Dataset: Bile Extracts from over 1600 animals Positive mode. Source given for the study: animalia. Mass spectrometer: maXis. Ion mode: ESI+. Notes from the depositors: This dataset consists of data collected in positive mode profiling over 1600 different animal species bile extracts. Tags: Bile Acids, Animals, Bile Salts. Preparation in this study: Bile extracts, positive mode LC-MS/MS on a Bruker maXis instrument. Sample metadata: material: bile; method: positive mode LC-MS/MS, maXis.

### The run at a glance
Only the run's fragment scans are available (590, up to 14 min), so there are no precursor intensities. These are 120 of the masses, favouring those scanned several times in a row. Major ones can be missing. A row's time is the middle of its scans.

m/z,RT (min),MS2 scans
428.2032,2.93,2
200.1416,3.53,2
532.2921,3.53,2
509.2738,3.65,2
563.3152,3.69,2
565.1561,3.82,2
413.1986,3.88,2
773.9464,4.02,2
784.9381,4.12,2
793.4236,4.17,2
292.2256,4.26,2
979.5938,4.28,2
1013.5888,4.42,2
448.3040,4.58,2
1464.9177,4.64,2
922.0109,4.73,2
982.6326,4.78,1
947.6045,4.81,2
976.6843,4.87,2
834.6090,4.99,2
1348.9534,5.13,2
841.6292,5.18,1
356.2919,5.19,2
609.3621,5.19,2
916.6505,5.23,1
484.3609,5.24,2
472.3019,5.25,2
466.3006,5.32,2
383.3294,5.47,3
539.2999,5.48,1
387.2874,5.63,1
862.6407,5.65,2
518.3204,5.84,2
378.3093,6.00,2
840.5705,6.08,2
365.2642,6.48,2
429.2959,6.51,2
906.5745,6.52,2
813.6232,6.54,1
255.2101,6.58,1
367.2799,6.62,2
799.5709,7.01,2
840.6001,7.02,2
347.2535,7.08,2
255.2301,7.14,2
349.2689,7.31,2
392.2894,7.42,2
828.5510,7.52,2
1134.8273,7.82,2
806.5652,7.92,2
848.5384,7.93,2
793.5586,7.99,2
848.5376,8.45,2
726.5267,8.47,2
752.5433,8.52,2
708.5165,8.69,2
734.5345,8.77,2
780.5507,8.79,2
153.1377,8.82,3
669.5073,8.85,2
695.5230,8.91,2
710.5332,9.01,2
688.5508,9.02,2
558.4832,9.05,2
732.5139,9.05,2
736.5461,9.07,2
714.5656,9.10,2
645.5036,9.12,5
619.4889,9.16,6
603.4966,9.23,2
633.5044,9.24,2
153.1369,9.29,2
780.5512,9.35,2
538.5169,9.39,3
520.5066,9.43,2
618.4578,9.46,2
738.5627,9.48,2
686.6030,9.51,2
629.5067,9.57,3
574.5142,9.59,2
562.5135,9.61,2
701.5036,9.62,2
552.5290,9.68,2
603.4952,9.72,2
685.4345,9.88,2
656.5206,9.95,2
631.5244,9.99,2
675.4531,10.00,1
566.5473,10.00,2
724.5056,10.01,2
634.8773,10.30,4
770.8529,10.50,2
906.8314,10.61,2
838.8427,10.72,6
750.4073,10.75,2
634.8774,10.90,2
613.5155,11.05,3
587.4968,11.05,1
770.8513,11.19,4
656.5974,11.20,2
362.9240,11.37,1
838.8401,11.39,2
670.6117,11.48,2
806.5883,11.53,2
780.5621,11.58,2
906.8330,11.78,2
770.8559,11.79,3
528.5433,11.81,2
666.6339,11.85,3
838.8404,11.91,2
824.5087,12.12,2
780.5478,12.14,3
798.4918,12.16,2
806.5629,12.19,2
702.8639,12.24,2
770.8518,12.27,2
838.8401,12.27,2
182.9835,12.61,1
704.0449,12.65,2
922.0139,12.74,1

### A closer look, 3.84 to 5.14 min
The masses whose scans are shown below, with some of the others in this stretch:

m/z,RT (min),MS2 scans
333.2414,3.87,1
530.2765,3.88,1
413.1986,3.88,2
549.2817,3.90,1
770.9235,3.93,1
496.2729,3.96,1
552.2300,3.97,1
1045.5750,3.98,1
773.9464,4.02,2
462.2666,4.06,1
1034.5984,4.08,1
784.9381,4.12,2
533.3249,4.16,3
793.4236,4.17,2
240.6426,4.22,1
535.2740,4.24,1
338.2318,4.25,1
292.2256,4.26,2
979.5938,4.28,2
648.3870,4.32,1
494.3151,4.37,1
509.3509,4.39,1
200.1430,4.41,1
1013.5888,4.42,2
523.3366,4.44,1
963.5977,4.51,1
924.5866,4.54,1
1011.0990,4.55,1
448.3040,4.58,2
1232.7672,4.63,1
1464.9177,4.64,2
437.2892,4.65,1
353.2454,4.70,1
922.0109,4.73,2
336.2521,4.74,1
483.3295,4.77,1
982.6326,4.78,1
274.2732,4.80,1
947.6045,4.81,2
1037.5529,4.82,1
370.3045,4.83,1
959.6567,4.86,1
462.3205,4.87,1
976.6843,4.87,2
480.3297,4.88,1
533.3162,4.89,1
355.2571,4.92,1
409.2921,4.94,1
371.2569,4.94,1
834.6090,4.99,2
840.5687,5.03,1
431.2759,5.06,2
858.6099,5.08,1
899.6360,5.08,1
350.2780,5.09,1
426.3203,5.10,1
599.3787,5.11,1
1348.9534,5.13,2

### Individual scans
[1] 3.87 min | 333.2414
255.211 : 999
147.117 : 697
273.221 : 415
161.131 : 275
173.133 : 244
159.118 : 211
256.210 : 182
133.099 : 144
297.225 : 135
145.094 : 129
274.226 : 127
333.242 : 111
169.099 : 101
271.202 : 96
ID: Ion formula C21H33O3+; adduct and structure open.
Peaks:
- 133.099 = C10H13+
- 147.117 = C11H15+
- 161.131 = C12H17+
- 169.099 = C13H13+
- 173.133 = C13H17+
- 255.211 = C19H27+ loss of C2H6O3
- 271.202 = C19H27O+ loss of C2H6O2
- 273.221 = C19H29O+ loss of C2H4O2
- 333.242 = precursor
Possible structures for C21H32O3 [M+H]+ (probability):
- 17alpha-hydroxypregnenolone, CC(=O)C1(O)CCC2C3CC=C4CC(O)CCC4(C)C3CCC21C: 0.24
- CC(=O)C12OC1CC1C3CCC4CC(O)CCC4(C)C3CCC12C: 0.08
- Epiandrosterone acetate, CC(=O)OC1CCC2(C)C(CCC3C4CCC(=O)C4(C)CCC32)C1: 0.07
- Dihydrotestosterone acetate, CC(=O)OC1CCC2C3CCC4CC(=O)CCC4(C)C3CCC12C: 0.05
- CC(=O)OC1CCC2C3CCC4CC(=O)CCC4C3(C)CCC12C: 0.05
- not listed: 0.51

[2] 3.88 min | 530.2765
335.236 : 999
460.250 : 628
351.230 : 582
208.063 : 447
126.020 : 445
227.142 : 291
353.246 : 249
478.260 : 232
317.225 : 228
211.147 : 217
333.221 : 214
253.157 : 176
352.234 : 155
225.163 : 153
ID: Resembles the [M+H-H2O]+ spectrum of a known compound (CC(CCC(=O)NCCS(=O)(=O)O)C1CCC2C3C(O)CC4CC(=O)CCC4(C)C3CC(O)C12C, m/z 496.2727); the precursor differs by +H2O2. 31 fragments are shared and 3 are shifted. Ion formula C26H44NO8S+. Reads as two hydroxyls across a double bond. Treat the relationship as a lead only.
Peaks:
- 126.020 = C2H8NO3S+
- 208.063 = C7H14NO4S+
- 211.147 = C16H19+
- 225.163 = C17H21+
- 227.142 = C16H19O+
- 253.157 = C18H21O+

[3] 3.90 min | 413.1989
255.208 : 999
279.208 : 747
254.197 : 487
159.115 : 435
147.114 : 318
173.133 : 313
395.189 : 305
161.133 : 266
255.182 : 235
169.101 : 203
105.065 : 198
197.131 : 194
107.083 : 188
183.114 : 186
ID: Ion formula probably C21H33O6S+. This ion alone may not settle the call.
Peaks:
- 159.115 = C12H15+
- 161.133 = C12H17+
- 169.101 = C13H13+
- 183.114 = C14H15+
- 197.131 = C15H17+
- 255.208 = C19H27+
- 395.189 = C21H31O5S+ loss of H2O

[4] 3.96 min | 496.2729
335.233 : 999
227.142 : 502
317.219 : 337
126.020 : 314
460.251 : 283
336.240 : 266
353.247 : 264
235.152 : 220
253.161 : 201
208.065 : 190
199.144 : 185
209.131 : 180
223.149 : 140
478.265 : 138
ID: Ion formula C26H42NO6S+; adduct and structure open. Likely class: Steroids and steroid derivatives.
Peaks:
- 126.020 = C2H8NO3S+
- 208.065 = C7H14NO4S+
- 209.131 = C16H17+
- 227.142 = C16H19O+
- 335.233 = C24H31O+
- 336.240 = C16H34NO6+
- 460.251 = C26H38NO4S+ loss of 2 H2O
- 478.265 = C26H40NO5S+ loss of H2O

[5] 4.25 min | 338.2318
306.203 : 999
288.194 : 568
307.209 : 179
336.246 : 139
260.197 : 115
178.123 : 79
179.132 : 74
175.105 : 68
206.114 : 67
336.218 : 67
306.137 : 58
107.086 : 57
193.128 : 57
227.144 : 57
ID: Ion formula probably C19H32NO4+.
Peaks:
- 107.086 = C8H11+
- 178.123 = C11H16NO+
- 206.114 = C12H16NO2+
- 227.144 = C16H19O+
- 288.194 = C18H26NO2+
- 306.203 = C18H28NO3+ loss of CH4O

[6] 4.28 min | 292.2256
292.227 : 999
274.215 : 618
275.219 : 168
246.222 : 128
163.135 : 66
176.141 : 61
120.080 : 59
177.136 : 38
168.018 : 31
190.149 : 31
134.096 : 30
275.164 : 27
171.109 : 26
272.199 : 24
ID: Ion formula probably C18H30NO2+. A better scan would help confirm this.
Peaks:
- 120.080 = C8H10N+
- 134.096 = C9H12N+
- 176.141 = C12H18N+
- 246.222 = C17H28N+ loss of CH2O2
- 274.215 = C18H28NO+ loss of H2O
- 292.227 = precursor

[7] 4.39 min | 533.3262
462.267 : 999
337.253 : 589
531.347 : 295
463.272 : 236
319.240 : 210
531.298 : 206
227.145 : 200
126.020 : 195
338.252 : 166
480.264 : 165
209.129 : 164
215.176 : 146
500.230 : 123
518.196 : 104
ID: Ion C26H49N2O7S+, likely [M+NH4]+ of C26H45NO7S; structure open.
Peaks:
- 227.145 = C13H23OS+
- 462.267 = C26H40NO4S+
Possible structures for C26H45NO7S [M+NH4]+ (probability):
- CC(CCC(=O)NCCS(=O)(=O)O)C1CCC2C3(O)CCC4CC(O)CCC4(C)C3CC(O)C12C: 0.08
- Taurocholic acid, CC(CCC(=O)NCCS(=O)(=O)O)C1CCC2C3C(O)CC4CC(O)CCC4(C)C3CC(O)C12C: 0.06
- CC1CC(O)CC2CC(O)C3C(CC(O)C4(C)C(C(C)CCC(=O)NCCS(=O)(=O)O)CCC34)C12: 0.04
- CC(CCC(=O)NCCS(=O)(=O)O)C1CCC2C3CC(O)C4CC(O)CCC4(C)C3CC(O)C12C: 0.04
- not listed: 0.78

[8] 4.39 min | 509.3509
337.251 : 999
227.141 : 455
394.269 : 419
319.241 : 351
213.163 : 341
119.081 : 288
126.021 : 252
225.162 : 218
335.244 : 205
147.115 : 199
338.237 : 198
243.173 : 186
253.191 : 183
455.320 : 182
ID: Neutral losses: 3 H2O to 455.320.

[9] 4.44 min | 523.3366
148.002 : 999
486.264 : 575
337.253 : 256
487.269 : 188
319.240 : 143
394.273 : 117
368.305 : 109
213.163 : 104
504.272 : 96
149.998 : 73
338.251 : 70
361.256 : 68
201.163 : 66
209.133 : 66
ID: Ion formula probably C28H47N2O7+. Likely class: Steroids and steroid derivatives.
Peaks:
- 201.163 = C15H21+
- 209.133 = C16H17+
- 213.163 = C16H21+
- 319.240 = C19H31N2O2+
- 338.251 = C16H36NO6+
- 361.256 = C19H37O6+
- 394.273 = C26H36NO2+

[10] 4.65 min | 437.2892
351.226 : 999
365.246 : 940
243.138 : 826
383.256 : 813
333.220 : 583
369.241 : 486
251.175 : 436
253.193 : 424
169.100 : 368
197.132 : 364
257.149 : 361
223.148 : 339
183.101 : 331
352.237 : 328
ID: Ion formula probably C25H41O6+.
Peaks:
- 169.100 = C13H13+
- 183.101 = C10H15O3+
- 197.132 = C15H17+
- 223.148 = C17H19+
- 333.220 = C24H29O+
- 351.226 = C24H31O2+
- 365.246 = C25H33O2+
- 369.241 = C24H33O3+
- 383.256 = C25H35O3+ loss of 3 H2O

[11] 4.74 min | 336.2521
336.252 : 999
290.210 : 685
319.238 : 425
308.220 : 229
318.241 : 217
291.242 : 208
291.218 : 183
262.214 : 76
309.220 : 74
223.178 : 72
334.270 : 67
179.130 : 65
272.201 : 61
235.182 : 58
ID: Neutral losses: H2O to 318.241, C2H4 to 308.220, C2H6O to 290.210.

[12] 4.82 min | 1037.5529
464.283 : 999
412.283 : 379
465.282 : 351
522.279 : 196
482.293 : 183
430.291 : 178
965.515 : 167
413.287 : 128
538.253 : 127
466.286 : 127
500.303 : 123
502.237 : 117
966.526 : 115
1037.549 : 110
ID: Ion formula probably C52H90KN2O12S2+. This ion alone may not settle the call.

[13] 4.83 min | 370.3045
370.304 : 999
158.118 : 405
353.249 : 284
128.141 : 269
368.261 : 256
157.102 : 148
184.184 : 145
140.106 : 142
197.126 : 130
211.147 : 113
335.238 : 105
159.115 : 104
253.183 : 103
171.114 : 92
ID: Not annotated.

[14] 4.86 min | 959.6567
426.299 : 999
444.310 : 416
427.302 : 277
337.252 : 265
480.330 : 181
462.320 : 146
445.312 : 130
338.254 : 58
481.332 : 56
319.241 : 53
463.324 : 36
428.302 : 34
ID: Ion formula C54H91N2O12+; adduct and structure open.
Peaks:
- 319.241 = C24H31+
- 337.252 = C24H33O+
- 444.310 = C27H42NO4+
- 462.320 = C27H44NO5+
- 480.330 = C27H46NO6+
Possible structures for C27H45NO6 [2M+H]+ (probability):
- Cholylsarcosine, CC(CCC(=O)N(C)CC(=O)O)C1CCC2C3C(O)CC4CC(O)CCC4(C)C3CC(O)C12C: 0.13
- COC1CC2CC(O)CCC2(C)C2CC(O)C3(C)C(C(C)CCC(=O)NCC(=O)O)CCC3C12: 0.13
- COC1CCC2(C)C(C1)CC(O)C1C2CC(O)C2(C)C(C(C)CCC(=O)NCC(=O)O)CCC12: 0.10
- COC(=O)CNC(=O)CCC(C)C1CCC2C3C(O)CC4CC(O)CCC4(C)C3CC(O)C12C (in silico): 0.09
- Ala-CA, CC(NC(=O)CCC(C)C1CCC2C3C(O)CC4CC(O)CCC4(C)C3CC(O)C12C)C(=O)O: 0.06
- not listed: 0.49

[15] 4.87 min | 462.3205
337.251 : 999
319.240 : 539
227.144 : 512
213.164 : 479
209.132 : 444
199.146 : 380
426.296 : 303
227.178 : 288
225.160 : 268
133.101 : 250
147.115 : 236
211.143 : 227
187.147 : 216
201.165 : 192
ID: Ion formula C27H44NO5+; adduct and structure open. Likely class: Steroids and steroid derivatives.
Peaks:
- 133.101 = C10H13+
- 147.115 = C11H15+
- 187.147 = C14H19+
- 199.146 = C15H19+
- 201.165 = C15H21+
- 209.132 = C16H17+
- 213.164 = C16H21+
- 227.144 = C16H19O+
- 227.178 = C17H23+
- 319.240 = C24H31+
- 337.251 = C24H33O+
- 426.296 = C27H40NO3+ loss of 2 H2O

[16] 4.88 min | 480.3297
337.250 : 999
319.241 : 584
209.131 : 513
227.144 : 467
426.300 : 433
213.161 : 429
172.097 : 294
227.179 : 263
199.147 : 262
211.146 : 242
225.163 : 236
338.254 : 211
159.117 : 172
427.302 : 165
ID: Ala-CA, C27H45NO6, [M+H]+, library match (level 2). SMILES CC(NC(=O)CCC(C)C1CCC2C3C(O)CC4CC(O)CCC4(C)C3CC(O)C12C)C(=O)O.
Peaks:
- 159.117 = C12H15+
- 172.097 = C8H14NO3+ (*C(C)CCC(=O)NC(C)C(=O)O)
- 199.147 = C15H19+
- 209.131 = C16H17+
- 211.146 = C16H19+
- 213.161 = C16H21+
- 225.163 = C17H21+
- 227.144 = C16H19O+
- 227.179 = C17H23+
- 319.241 = C24H31+
- 337.250 = C24H33O+
- 426.300 = C27H40NO3+ loss of 3 H2O

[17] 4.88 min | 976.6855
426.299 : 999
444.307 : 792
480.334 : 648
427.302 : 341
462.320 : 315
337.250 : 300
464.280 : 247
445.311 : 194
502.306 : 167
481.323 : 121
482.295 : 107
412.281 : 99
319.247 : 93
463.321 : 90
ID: Elutes with scan 16, and the two masses fit one molecule, C27H45NO6, as [M+H]+ there and [2M+NH4]+ here. So this ion is probably C54H94N3O12+.
Peaks:
- 319.247 = C17H35O5+

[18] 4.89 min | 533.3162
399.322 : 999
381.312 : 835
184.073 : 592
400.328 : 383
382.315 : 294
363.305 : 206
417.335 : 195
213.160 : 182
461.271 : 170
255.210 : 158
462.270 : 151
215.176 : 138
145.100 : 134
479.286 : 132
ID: [M+H]+ of C27H48O8S; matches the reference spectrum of CC(CCCC(C)(O)COS(=O)(=O)O)C1CCC2C3C(O)CC4CC(O)CCC4(C)C3CC(O)C12C.
Peaks:
- 145.100 = C11H13+
- 215.176 = C16H23+
- 381.312 = C24H45OS+
- 399.322 = C24H47O2S+
- 417.335 = C24H49O3S+
- 461.271 = C27H41O4S+
- 479.286 = C27H43O5S+ loss of 3 H2O

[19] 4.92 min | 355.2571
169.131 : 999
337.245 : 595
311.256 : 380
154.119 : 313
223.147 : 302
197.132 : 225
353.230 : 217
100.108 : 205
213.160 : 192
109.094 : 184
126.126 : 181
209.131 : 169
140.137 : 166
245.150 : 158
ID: Neutral losses: H2O to 337.245. Ranked ion formulas (unconfirmed): C19H35N2O4+ 0.86. The first would be C19H34N2O4 as [M+H]+. If C19H35N2O4+: fragment formulas: 337.245 C19H33N2O3+, 223.147 C17H19+, 213.160 C11H21N2O2+, 209.131 C16H17+, 169.131 C9H17N2O+, 126.126 C8H16N+.

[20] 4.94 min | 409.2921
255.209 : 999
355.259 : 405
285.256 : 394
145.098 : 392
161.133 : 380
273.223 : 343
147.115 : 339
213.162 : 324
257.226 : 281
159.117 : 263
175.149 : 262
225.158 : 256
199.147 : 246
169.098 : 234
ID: Ion formula probably C24H41O5+.
Peaks:
- 147.115 = C11H15+
- 159.117 = C12H15+
- 161.133 = C12H17+
- 175.149 = C13H19+
- 199.147 = C15H19+
- 213.162 = C16H21+
- 257.226 = C19H29+
- 273.223 = C19H29O+
- 285.256 = C21H33+
- 355.259 = C24H35O2+ loss of 3 H2O

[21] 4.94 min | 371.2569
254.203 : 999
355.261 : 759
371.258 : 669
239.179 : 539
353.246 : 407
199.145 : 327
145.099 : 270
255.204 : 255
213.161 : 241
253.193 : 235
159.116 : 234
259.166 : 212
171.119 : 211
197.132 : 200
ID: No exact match. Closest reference: cholic acid, CC(CCC(=O)O)C1CCC2C3C(O)CC4CC(O)CCC4(C)C3CC(O)C12C ([M+H-2H2O]+ 373.2737), shifted by -2.0157 (-H2). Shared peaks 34, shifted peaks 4. That gives C24H35O3+. The formula is firmer than the structure.
Peaks:
- 145.099 = C11H13+
- 159.116 = C12H15+
- 197.132 = C15H17+
- 199.145 = C15H19+
- 213.161 = C16H21+
- 239.179 = C18H23+
- 253.193 = C19H25+
- 259.166 = C17H23O2+
- 353.246 = C24H33O2+ loss of H2O
- 371.258 = precursor

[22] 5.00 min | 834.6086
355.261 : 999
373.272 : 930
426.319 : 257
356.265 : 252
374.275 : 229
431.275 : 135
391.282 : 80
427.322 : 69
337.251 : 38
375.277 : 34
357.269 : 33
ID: Ion formula C48H84NO10+; adduct and structure open.
Peaks:
- 355.261 = C24H35O2+
- 373.272 = C24H37O3+
- 391.282 = C24H39O4+
- 426.319 = C24H44NO5+

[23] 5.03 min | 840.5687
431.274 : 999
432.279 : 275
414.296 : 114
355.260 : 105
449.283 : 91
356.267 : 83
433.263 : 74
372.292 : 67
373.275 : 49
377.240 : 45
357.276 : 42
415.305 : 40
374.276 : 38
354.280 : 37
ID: Ion formula probably C48H80NaO10+. The selected precursor is its M+1 isotope peak.

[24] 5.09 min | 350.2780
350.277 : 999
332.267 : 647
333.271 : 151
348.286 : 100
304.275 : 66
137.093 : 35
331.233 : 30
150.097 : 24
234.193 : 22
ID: Ion C20H36N3O2+, likely [M+H]+ of C20H35N3O2; structure open.
Peaks:
- 304.275 = C19H34N3+ loss of CH2O2
- 332.267 = C20H34N3O+ loss of H2O
- 350.277 = precursor

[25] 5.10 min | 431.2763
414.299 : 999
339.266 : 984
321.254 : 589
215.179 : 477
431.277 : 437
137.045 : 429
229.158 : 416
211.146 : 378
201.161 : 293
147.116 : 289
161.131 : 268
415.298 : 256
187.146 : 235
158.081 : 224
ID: Ion formula probably C24H40NaO5+. A better scan would help confirm this.
Peaks:
- 137.045 = C4H9O5+
- 147.116 = C11H15+
- 161.131 = C12H17+
- 215.179 = C16H23+
- 431.277 = precursor

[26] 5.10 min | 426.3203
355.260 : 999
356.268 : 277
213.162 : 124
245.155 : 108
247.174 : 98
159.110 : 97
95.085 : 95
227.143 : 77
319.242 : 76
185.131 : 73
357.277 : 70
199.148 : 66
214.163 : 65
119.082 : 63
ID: cholic acid, CC(CCC(=O)O)C1CCC2C3C(O)CC4CC(O)CCC4(C)C3CC(O)C12C or a close isomer (C24H40O5, [M+NH4]+).
Peaks:
- 95.085 = C7H11+
- 185.131 = C14H17+
- 199.148 = C15H19+
- 213.162 = C16H21+
- 227.143 = C16H19O+
- 355.260 = C24H35O2+
Possible structures for C24H40O5 [M+NH4]+ (probability):
- cholic acid, CC(CCC(=O)O)C1CCC2C3C(O)CC4CC(O)CCC4(C)C3CC(O)C12C: 0.43
- Muricholic acid, CC(CCC(=O)O)C1CCC2C3C(O)C(O)C4CC(O)CCC4(C)C3CCC12C: 0.10
- CC(CCC(=O)O)C1C(O)CC2C3C(O)CC4CCCCC4(C)C3CC(O)C21C: 0.07
- CC(CCC(=O)O)C1CC(O)C2C3CCC4CC(O)CCC4(C)C3C(O)CC12C: 0.05
- 1,3,12-Trihydroxycholan-24-oic acid, CC(CCC(=O)O)C1CCC2C3CCC4CC(O)CC(O)C4(C)C3CC(O)C12C: 0.04
- not listed: 0.31

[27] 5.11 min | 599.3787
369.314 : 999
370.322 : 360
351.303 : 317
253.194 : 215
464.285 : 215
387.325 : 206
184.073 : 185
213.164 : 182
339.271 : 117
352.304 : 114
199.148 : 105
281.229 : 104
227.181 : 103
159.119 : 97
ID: Ion C32H55O10+, likely [M+H]+ of C32H54O10; structure open. Likely class: Steroids and steroid derivatives.
Peaks:
- 199.148 = C15H19+
- 213.164 = C16H21+
- 253.194 = C19H25+
- 369.314 = C26H41O+
- 387.325 = C26H43O2+

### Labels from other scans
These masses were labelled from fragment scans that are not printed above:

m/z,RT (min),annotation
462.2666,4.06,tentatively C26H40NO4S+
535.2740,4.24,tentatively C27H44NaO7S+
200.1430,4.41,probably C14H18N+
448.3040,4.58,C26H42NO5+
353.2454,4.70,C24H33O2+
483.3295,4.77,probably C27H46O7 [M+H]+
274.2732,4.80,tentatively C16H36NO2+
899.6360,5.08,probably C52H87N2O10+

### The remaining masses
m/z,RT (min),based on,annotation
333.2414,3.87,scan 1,C21H33O3+
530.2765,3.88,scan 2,C26H44NO8S+
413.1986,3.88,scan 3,tentatively C21H33O6S+
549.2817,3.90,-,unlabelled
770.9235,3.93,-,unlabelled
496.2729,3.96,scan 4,C26H42NO6S+
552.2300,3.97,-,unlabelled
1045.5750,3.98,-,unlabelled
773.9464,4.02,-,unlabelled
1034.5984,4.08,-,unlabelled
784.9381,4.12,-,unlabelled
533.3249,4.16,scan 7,probably C26H45NO7S [M+NH4]+
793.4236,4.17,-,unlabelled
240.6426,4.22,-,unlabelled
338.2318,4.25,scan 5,tentatively C19H32NO4+
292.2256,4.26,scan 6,tentatively C18H30NO2+
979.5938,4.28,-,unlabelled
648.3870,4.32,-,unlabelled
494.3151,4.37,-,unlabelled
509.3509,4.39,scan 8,unlabelled
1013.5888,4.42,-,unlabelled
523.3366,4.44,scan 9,tentatively C28H47N2O7+
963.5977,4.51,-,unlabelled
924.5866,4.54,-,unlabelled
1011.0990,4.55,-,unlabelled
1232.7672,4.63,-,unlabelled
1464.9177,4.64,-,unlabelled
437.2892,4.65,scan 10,tentatively C25H41O6+
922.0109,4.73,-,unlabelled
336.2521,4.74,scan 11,unlabelled
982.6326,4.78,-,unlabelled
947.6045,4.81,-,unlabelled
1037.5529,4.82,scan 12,tentatively C52H90KN2O12S2+
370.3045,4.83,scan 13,unlabelled
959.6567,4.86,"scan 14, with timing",probably [2M+H]+ of the molecule that gives 480.3297 (putatively Ala-CA)
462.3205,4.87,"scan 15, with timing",probably [M+H-H2O]+ of the molecule that gives 480.3297 (putatively Ala-CA)
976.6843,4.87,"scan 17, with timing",probably [2M+NH4]+ of the molecule that gives 480.3297 (putatively Ala-CA)
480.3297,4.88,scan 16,"putatively Ala-CA, C27H45NO6 [M+H]+"
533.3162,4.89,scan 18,"putatively CC(CCCC(C)(O)COS(=O)(=O)O)C1CCC2C3C(O)CC4CC(O)CCC4(C)C3CC(O)C12C, C27H48O8S [M+H]+"
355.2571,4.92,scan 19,unlabelled
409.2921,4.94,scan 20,tentatively C24H41O5+
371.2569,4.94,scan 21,C24H35O3+
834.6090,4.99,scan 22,C48H84NO10+
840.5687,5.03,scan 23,perhaps an isotope peak of C48H80NaO10+
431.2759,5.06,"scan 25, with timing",probably [M+Na]+ of the molecule that gives 426.3203 (cholic acid or an isomer)
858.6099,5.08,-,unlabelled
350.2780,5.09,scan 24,probably C20H35N3O2 [M+H]+
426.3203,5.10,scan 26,"cholic acid or an isomer, C24H40O5 [M+NH4]+"
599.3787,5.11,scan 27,probably C32H54O10 [M+H]+
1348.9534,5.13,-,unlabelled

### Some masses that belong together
- At 4.88 min, 4 masses probably come from one molecule, putatively Ala-CA (C27H45NO6): 480.3297 [M+H]+, 462.3205 [M+H-H2O]+, 959.6567 [2M+H]+ and 976.6843 [2M+NH4]+.
- At 5.10 min, 2 masses probably come from one molecule, cholic acid or an isomer (C24H40O5): 426.3203 [M+NH4]+ and 431.2759 [M+Na]+.